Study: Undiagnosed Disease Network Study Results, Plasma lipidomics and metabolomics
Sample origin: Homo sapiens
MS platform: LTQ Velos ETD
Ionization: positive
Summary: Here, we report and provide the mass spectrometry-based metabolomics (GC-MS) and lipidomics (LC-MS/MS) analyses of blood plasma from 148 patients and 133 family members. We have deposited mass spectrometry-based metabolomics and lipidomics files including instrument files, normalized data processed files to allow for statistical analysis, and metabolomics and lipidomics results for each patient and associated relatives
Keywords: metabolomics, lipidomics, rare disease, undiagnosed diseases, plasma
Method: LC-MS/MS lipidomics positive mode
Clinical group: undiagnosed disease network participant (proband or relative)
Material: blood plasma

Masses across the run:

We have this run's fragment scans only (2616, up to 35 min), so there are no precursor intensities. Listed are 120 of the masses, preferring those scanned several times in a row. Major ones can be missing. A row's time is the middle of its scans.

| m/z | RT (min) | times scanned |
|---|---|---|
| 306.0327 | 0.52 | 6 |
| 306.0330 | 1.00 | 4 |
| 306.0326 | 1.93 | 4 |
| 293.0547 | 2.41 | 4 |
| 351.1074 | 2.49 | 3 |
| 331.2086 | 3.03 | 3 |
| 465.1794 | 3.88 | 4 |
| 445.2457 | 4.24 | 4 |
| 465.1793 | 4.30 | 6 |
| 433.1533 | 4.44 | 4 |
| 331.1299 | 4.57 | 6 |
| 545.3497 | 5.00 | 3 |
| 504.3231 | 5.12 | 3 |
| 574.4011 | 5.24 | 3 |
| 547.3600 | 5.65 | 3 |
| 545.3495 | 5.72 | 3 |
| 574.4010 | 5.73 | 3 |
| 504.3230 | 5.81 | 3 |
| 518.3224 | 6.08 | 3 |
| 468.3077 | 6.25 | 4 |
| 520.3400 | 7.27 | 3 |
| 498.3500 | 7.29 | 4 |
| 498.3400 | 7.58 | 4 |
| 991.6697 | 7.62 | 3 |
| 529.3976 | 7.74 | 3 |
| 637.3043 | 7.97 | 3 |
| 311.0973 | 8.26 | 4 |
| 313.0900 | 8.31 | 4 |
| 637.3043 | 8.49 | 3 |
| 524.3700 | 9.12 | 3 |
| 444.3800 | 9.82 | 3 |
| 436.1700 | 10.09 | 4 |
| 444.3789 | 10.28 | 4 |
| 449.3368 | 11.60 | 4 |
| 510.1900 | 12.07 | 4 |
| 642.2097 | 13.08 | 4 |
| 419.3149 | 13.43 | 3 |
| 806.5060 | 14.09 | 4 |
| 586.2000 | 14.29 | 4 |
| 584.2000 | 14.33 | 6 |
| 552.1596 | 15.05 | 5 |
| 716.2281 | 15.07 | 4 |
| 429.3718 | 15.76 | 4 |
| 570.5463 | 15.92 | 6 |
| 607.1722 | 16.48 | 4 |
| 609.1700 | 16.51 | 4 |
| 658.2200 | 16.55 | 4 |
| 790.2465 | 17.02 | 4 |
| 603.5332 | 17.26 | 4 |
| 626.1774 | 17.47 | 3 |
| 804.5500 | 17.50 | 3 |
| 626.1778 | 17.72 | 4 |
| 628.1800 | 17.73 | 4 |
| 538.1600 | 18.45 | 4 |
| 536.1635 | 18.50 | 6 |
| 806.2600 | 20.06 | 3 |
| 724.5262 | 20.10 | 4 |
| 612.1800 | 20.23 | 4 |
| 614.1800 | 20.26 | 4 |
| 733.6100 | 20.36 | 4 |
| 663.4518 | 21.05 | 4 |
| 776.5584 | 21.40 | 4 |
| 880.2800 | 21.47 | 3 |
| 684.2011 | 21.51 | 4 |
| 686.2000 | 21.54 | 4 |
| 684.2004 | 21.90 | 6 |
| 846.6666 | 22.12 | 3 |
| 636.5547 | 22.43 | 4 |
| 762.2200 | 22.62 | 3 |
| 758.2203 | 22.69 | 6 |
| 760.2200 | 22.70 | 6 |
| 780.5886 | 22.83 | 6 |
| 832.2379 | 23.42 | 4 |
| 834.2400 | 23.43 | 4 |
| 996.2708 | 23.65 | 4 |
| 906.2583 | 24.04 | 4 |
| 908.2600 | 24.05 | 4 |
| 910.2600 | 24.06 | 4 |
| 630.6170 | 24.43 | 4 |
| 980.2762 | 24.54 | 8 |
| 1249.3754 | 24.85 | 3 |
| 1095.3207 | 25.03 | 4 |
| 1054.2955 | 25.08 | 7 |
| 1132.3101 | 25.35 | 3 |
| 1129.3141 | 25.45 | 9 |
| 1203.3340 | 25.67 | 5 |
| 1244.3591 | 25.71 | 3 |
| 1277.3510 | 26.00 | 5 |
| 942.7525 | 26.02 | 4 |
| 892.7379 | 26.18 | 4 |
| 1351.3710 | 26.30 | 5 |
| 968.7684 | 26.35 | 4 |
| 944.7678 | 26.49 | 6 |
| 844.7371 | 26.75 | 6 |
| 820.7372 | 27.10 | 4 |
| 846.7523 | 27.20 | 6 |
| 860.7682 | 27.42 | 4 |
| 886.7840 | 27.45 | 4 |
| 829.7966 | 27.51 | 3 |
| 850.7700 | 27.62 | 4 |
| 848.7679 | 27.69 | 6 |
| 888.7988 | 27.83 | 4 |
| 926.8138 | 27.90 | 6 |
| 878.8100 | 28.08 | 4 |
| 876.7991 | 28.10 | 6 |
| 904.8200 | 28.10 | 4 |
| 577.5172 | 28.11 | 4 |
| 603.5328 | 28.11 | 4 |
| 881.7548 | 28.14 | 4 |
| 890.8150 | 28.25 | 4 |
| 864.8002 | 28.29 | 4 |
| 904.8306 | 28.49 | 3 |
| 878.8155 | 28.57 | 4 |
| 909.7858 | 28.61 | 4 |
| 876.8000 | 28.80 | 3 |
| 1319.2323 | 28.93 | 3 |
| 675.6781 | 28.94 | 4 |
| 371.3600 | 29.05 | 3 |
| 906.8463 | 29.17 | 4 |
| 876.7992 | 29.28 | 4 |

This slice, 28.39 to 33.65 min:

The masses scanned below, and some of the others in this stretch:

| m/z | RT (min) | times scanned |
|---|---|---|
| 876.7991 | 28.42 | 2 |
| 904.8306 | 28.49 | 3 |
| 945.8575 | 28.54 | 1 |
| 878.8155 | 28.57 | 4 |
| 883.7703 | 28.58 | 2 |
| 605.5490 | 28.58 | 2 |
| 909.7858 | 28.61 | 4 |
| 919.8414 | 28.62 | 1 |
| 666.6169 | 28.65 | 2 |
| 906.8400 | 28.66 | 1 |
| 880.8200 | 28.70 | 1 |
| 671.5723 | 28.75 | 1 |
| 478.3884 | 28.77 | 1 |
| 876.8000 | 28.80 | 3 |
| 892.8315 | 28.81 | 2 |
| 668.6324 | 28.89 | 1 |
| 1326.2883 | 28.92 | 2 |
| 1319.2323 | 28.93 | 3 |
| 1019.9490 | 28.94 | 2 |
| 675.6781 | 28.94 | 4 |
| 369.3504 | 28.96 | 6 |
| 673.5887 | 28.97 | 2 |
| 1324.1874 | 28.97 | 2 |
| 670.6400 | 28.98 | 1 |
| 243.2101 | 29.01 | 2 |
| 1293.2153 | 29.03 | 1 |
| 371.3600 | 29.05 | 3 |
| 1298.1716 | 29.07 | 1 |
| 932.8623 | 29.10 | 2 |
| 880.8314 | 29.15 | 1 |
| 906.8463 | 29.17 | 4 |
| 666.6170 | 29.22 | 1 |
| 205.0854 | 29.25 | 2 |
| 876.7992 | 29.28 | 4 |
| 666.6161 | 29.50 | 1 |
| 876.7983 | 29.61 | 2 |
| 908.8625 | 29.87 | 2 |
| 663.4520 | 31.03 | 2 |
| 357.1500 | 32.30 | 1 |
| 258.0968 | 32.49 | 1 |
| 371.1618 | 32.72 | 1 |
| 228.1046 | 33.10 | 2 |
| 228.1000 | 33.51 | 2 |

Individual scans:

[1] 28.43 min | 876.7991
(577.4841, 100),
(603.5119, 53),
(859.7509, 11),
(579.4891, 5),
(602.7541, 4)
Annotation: Tentative composition C55H106NO6+.
Peak assignments: 577.4841 = C36H65O5+

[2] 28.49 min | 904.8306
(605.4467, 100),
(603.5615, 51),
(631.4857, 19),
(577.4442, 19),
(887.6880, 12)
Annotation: Tentative composition C57H110NO6+. Some main peaks are unassigned, so the spectrum may be mixed.

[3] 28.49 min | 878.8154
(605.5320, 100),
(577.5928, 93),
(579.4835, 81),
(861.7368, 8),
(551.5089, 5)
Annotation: Composition C55H108NO6+; not identified further. Confidence 0.95.
Peak assignments: 579.4835 = C35H65NO5+• | 577.5928 = C39H77O2+

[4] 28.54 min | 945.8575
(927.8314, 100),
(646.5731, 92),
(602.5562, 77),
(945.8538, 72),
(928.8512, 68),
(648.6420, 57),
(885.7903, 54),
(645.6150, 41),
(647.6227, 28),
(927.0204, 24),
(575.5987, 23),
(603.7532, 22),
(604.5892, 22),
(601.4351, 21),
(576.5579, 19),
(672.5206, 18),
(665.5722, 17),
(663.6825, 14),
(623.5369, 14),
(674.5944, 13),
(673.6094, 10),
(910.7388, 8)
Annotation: Tentative composition C59H113N2O6+. This ion alone may not settle the call.

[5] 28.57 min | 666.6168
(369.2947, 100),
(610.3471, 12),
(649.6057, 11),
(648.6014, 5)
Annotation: Tentative composition C45H80NO2+. A better scan would help confirm this. Some main peaks are unassigned, so the spectrum may be mixed.

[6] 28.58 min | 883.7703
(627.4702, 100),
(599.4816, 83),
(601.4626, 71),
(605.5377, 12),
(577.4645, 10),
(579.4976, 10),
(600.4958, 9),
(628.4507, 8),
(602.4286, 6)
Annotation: Composition C55H104NaO6+; not identified further. A better scan would help confirm this. Some main peaks are unassigned, so the spectrum may be mixed.

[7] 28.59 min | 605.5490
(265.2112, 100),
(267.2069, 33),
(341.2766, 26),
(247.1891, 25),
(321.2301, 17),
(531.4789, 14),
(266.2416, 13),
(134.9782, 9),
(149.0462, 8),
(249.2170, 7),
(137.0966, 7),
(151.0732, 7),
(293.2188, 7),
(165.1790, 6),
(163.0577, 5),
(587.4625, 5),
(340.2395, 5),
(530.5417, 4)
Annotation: Tentative composition C39H73O4+. Some main peaks are unassigned, so the spectrum may be mixed.

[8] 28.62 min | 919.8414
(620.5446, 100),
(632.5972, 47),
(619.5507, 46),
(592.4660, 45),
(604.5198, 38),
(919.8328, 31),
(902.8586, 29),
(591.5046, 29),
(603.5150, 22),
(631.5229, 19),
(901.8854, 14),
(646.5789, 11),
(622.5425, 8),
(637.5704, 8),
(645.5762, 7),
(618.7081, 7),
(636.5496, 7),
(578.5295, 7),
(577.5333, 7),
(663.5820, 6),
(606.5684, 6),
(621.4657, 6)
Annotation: Tentative composition C57H111N2O6+. This ion alone may not settle the call.

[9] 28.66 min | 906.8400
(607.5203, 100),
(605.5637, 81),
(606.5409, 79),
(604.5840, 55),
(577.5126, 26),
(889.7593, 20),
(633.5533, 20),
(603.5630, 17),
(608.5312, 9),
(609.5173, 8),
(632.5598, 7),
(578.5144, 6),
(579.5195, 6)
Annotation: Tentative composition C57H110NO6+. The selected precursor is its M+2 isotope peak.

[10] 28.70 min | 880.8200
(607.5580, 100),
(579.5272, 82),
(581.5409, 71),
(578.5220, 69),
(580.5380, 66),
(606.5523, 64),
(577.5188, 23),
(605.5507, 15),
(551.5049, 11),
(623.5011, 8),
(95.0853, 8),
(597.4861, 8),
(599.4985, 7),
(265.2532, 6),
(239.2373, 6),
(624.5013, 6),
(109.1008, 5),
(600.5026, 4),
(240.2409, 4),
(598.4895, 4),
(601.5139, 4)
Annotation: Tentative composition C55H108NO6+. The selected precursor is its M+2 isotope peak.

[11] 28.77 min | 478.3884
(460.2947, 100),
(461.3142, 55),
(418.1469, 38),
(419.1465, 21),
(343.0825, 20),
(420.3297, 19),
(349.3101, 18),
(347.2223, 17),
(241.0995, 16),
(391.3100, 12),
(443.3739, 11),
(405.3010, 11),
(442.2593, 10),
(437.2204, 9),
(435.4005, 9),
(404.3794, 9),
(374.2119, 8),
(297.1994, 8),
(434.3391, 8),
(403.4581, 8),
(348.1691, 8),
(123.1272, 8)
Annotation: Tentative composition C29H52NO4+. A better scan would help confirm this. Some main peaks are unassigned, so the spectrum may be mixed.

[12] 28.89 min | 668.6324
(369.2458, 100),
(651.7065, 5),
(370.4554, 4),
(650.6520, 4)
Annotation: Tentative composition C45H82NO2+. A better scan would help confirm this. Some main peaks are unassigned, so the spectrum may be mixed.

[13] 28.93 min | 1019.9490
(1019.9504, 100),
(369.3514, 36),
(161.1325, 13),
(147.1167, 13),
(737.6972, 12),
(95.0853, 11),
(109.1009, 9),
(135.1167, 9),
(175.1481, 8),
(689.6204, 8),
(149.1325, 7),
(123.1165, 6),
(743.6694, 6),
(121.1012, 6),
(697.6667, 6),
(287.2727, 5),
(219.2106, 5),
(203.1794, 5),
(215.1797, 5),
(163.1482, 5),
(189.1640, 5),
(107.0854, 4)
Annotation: Ion C72H123O2+, likely [M+H]+ of C72H122O2; structure open. A better scan would help confirm this. Confidence 0.71.
Candidates for C72H122O2 [M+H]+, with the chance of each: CC(C)CCCC(C)C1CCC2C3CC=C4CC(CCCCCCCCC=CCCCCCCCC(=O)OC5CCC6(C)C(=CCC7C6CCC6(C)C(C(C)CCCC(C)C)CCC76)C5)CCC4(C)C3CCC12C (0.25) | none of these (0.75)
Peak assignments: 1019.9504 = precursor | 743.6694 = C52H87O2+ | 737.6972 = C54H89+ | 697.6667 = C51H85+ | 689.6204 = C48H81O2+ | 369.3514 = C27H45+ | 287.2727 = C21H35+ | 219.2106 = C16H27+ | 215.1797 = C16H23+ | 203.1794 = C15H23+ | 189.1640 = C14H21+ | 175.1481 = C13H19+ | 163.1482 = C12H19+ | 161.1325 = C12H17+ | 149.1325 = C11H17+ | 147.1167 = C11H15+ | 135.1167 = C10H15+ | 123.1165 = C9H15+ | 121.1012 = C9H13+ | 109.1009 = C8H13+ | 107.0854 = C8H11+ | 95.0853 = C7H11+

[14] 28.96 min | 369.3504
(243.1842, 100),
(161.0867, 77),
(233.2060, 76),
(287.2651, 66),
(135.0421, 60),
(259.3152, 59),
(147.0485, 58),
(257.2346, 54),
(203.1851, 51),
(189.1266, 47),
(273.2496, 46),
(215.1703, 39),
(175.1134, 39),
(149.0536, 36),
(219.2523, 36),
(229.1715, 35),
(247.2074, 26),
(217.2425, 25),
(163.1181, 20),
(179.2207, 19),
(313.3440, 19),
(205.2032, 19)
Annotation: Composition C27H45+; not identified further. A better scan would help confirm this. Some main peaks are unassigned, so the spectrum may be mixed.

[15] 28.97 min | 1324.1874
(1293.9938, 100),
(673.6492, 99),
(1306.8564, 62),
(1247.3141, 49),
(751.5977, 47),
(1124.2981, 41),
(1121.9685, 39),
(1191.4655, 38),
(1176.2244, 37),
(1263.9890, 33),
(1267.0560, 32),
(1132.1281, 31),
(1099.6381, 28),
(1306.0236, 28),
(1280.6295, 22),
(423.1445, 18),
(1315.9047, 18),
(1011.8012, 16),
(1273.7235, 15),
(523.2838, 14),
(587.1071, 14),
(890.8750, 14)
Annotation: Tentative composition C90H156NaO4+. This ion alone may not settle the call.

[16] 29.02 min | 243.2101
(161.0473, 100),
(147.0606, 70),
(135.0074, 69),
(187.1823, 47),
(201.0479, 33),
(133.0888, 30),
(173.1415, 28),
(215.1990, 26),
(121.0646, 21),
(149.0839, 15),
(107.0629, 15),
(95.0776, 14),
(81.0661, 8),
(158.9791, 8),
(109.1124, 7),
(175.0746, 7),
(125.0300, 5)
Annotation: Composition C18H27+; not identified further. A better scan would help confirm this. Some main peaks are unassigned, so the spectrum may be mixed.

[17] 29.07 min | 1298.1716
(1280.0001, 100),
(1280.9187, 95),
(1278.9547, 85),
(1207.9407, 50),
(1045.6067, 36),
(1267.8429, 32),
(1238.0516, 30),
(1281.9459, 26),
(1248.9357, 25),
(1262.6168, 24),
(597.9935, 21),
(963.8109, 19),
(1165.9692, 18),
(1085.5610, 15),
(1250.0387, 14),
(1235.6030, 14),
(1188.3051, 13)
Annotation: Tentative composition C90H153O4+. This ion alone may not settle the call.

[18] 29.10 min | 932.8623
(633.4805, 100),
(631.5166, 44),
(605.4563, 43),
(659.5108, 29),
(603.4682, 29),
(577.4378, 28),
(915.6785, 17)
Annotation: Composition C59H114NO6+; not identified further. A better scan would help confirm this. Some main peaks are unassigned, so the spectrum may be mixed.

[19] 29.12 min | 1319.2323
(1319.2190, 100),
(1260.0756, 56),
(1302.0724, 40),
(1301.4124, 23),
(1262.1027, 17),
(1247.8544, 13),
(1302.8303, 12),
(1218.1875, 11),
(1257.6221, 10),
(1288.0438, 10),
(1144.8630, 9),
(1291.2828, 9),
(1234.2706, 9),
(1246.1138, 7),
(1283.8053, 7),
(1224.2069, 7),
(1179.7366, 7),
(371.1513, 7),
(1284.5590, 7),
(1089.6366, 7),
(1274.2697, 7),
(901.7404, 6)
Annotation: Tentative composition C90H160NO4+. This ion alone may not settle the call. Some main peaks are unassigned, so the spectrum may be mixed.

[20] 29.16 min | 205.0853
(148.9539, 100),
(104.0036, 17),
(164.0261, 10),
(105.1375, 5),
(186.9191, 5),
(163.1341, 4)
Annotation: Composition C12H13O3+; not identified further. Possibly formed in the source. Some main peaks are unassigned, so the spectrum may be mixed.

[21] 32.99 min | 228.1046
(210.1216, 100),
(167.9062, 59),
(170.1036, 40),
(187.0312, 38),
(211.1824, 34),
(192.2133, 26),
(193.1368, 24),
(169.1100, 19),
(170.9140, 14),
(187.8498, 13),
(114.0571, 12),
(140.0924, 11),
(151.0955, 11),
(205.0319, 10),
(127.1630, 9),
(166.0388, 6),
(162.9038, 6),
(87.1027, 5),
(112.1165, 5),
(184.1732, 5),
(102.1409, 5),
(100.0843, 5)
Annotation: No confident formula. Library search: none.

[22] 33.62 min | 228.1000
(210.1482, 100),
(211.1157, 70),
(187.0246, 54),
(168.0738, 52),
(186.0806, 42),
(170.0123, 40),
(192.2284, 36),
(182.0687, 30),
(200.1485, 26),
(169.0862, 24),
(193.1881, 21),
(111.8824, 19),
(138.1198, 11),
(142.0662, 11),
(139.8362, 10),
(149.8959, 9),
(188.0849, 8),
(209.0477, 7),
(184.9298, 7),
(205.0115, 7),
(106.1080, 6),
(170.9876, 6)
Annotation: Small ions: 169.0862 C9H13O3+. No confident formula. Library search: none.

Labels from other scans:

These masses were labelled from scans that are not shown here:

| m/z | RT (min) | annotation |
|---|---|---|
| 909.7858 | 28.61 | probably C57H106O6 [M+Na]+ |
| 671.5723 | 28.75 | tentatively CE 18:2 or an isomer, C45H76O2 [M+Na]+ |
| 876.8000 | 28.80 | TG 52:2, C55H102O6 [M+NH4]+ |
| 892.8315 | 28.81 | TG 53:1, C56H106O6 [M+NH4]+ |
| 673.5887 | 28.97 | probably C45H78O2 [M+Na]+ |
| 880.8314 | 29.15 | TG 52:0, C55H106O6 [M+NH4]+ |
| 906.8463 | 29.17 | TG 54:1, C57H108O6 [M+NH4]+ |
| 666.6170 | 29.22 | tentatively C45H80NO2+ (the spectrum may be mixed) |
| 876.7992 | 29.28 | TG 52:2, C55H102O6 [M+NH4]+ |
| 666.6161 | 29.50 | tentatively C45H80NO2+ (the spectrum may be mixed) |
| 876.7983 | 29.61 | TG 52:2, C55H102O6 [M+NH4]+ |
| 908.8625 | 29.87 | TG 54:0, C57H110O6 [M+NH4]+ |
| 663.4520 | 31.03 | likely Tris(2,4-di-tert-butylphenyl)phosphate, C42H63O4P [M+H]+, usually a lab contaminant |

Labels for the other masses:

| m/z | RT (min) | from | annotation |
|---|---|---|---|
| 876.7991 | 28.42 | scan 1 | tentatively C55H106NO6+ |
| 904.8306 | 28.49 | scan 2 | tentatively C57H110NO6+ (the spectrum may be mixed) |
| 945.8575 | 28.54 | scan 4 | tentatively C59H113N2O6+ |
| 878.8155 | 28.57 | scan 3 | C55H108NO6+ |
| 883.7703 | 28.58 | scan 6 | probably C55H104NaO6+ (the spectrum may be mixed) |
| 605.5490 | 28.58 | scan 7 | tentatively C39H73O4+ (the spectrum may be mixed) |
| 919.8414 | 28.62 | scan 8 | tentatively C57H111N2O6+ |
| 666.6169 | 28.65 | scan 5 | tentatively C45H80NO2+ (the spectrum may be mixed) |
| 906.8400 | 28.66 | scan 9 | perhaps an isotope peak of C57H110NO6+ |
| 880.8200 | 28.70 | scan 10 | perhaps an isotope peak of C55H108NO6+ |
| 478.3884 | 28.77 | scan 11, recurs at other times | tentatively C29H52NO4+ (the spectrum may be mixed) (perhaps background, or a peak's tail) |
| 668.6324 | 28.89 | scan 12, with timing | probably [M+NH4]+ of the molecule that gives 673.5887 (C45H78O2) |
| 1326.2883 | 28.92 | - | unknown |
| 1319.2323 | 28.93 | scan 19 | tentatively C90H160NO4+ (the spectrum may be mixed) |
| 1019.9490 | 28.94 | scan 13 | probably C72H122O2 [M+H]+ |
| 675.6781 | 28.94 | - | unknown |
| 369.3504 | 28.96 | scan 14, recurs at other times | probably C27H45+ (the spectrum may be mixed) (perhaps background, or a peak's tail) |
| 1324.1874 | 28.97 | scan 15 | tentatively C90H156NaO4+ |
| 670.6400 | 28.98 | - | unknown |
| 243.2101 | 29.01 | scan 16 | probably C18H27+ (the spectrum may be mixed) |
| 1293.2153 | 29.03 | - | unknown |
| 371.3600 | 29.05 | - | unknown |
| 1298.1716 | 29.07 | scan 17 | tentatively C90H153O4+ |
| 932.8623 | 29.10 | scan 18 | probably C59H114NO6+ (the spectrum may be mixed) |
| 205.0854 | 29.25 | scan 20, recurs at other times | probably C12H13O3+ (the spectrum may be mixed) (perhaps background, or a peak's tail) |
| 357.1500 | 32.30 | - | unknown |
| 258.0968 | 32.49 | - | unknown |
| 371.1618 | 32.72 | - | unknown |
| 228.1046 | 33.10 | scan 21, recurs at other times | unknown (perhaps background, or a peak's tail) |
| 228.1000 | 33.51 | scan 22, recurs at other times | unknown (perhaps background, or a peak's tail) |

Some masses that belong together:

- At 28.97 min, 2 masses probably come from one molecule, C45H78O2: 673.5887 [M+Na]+ and 668.6324 [M+NH4]+.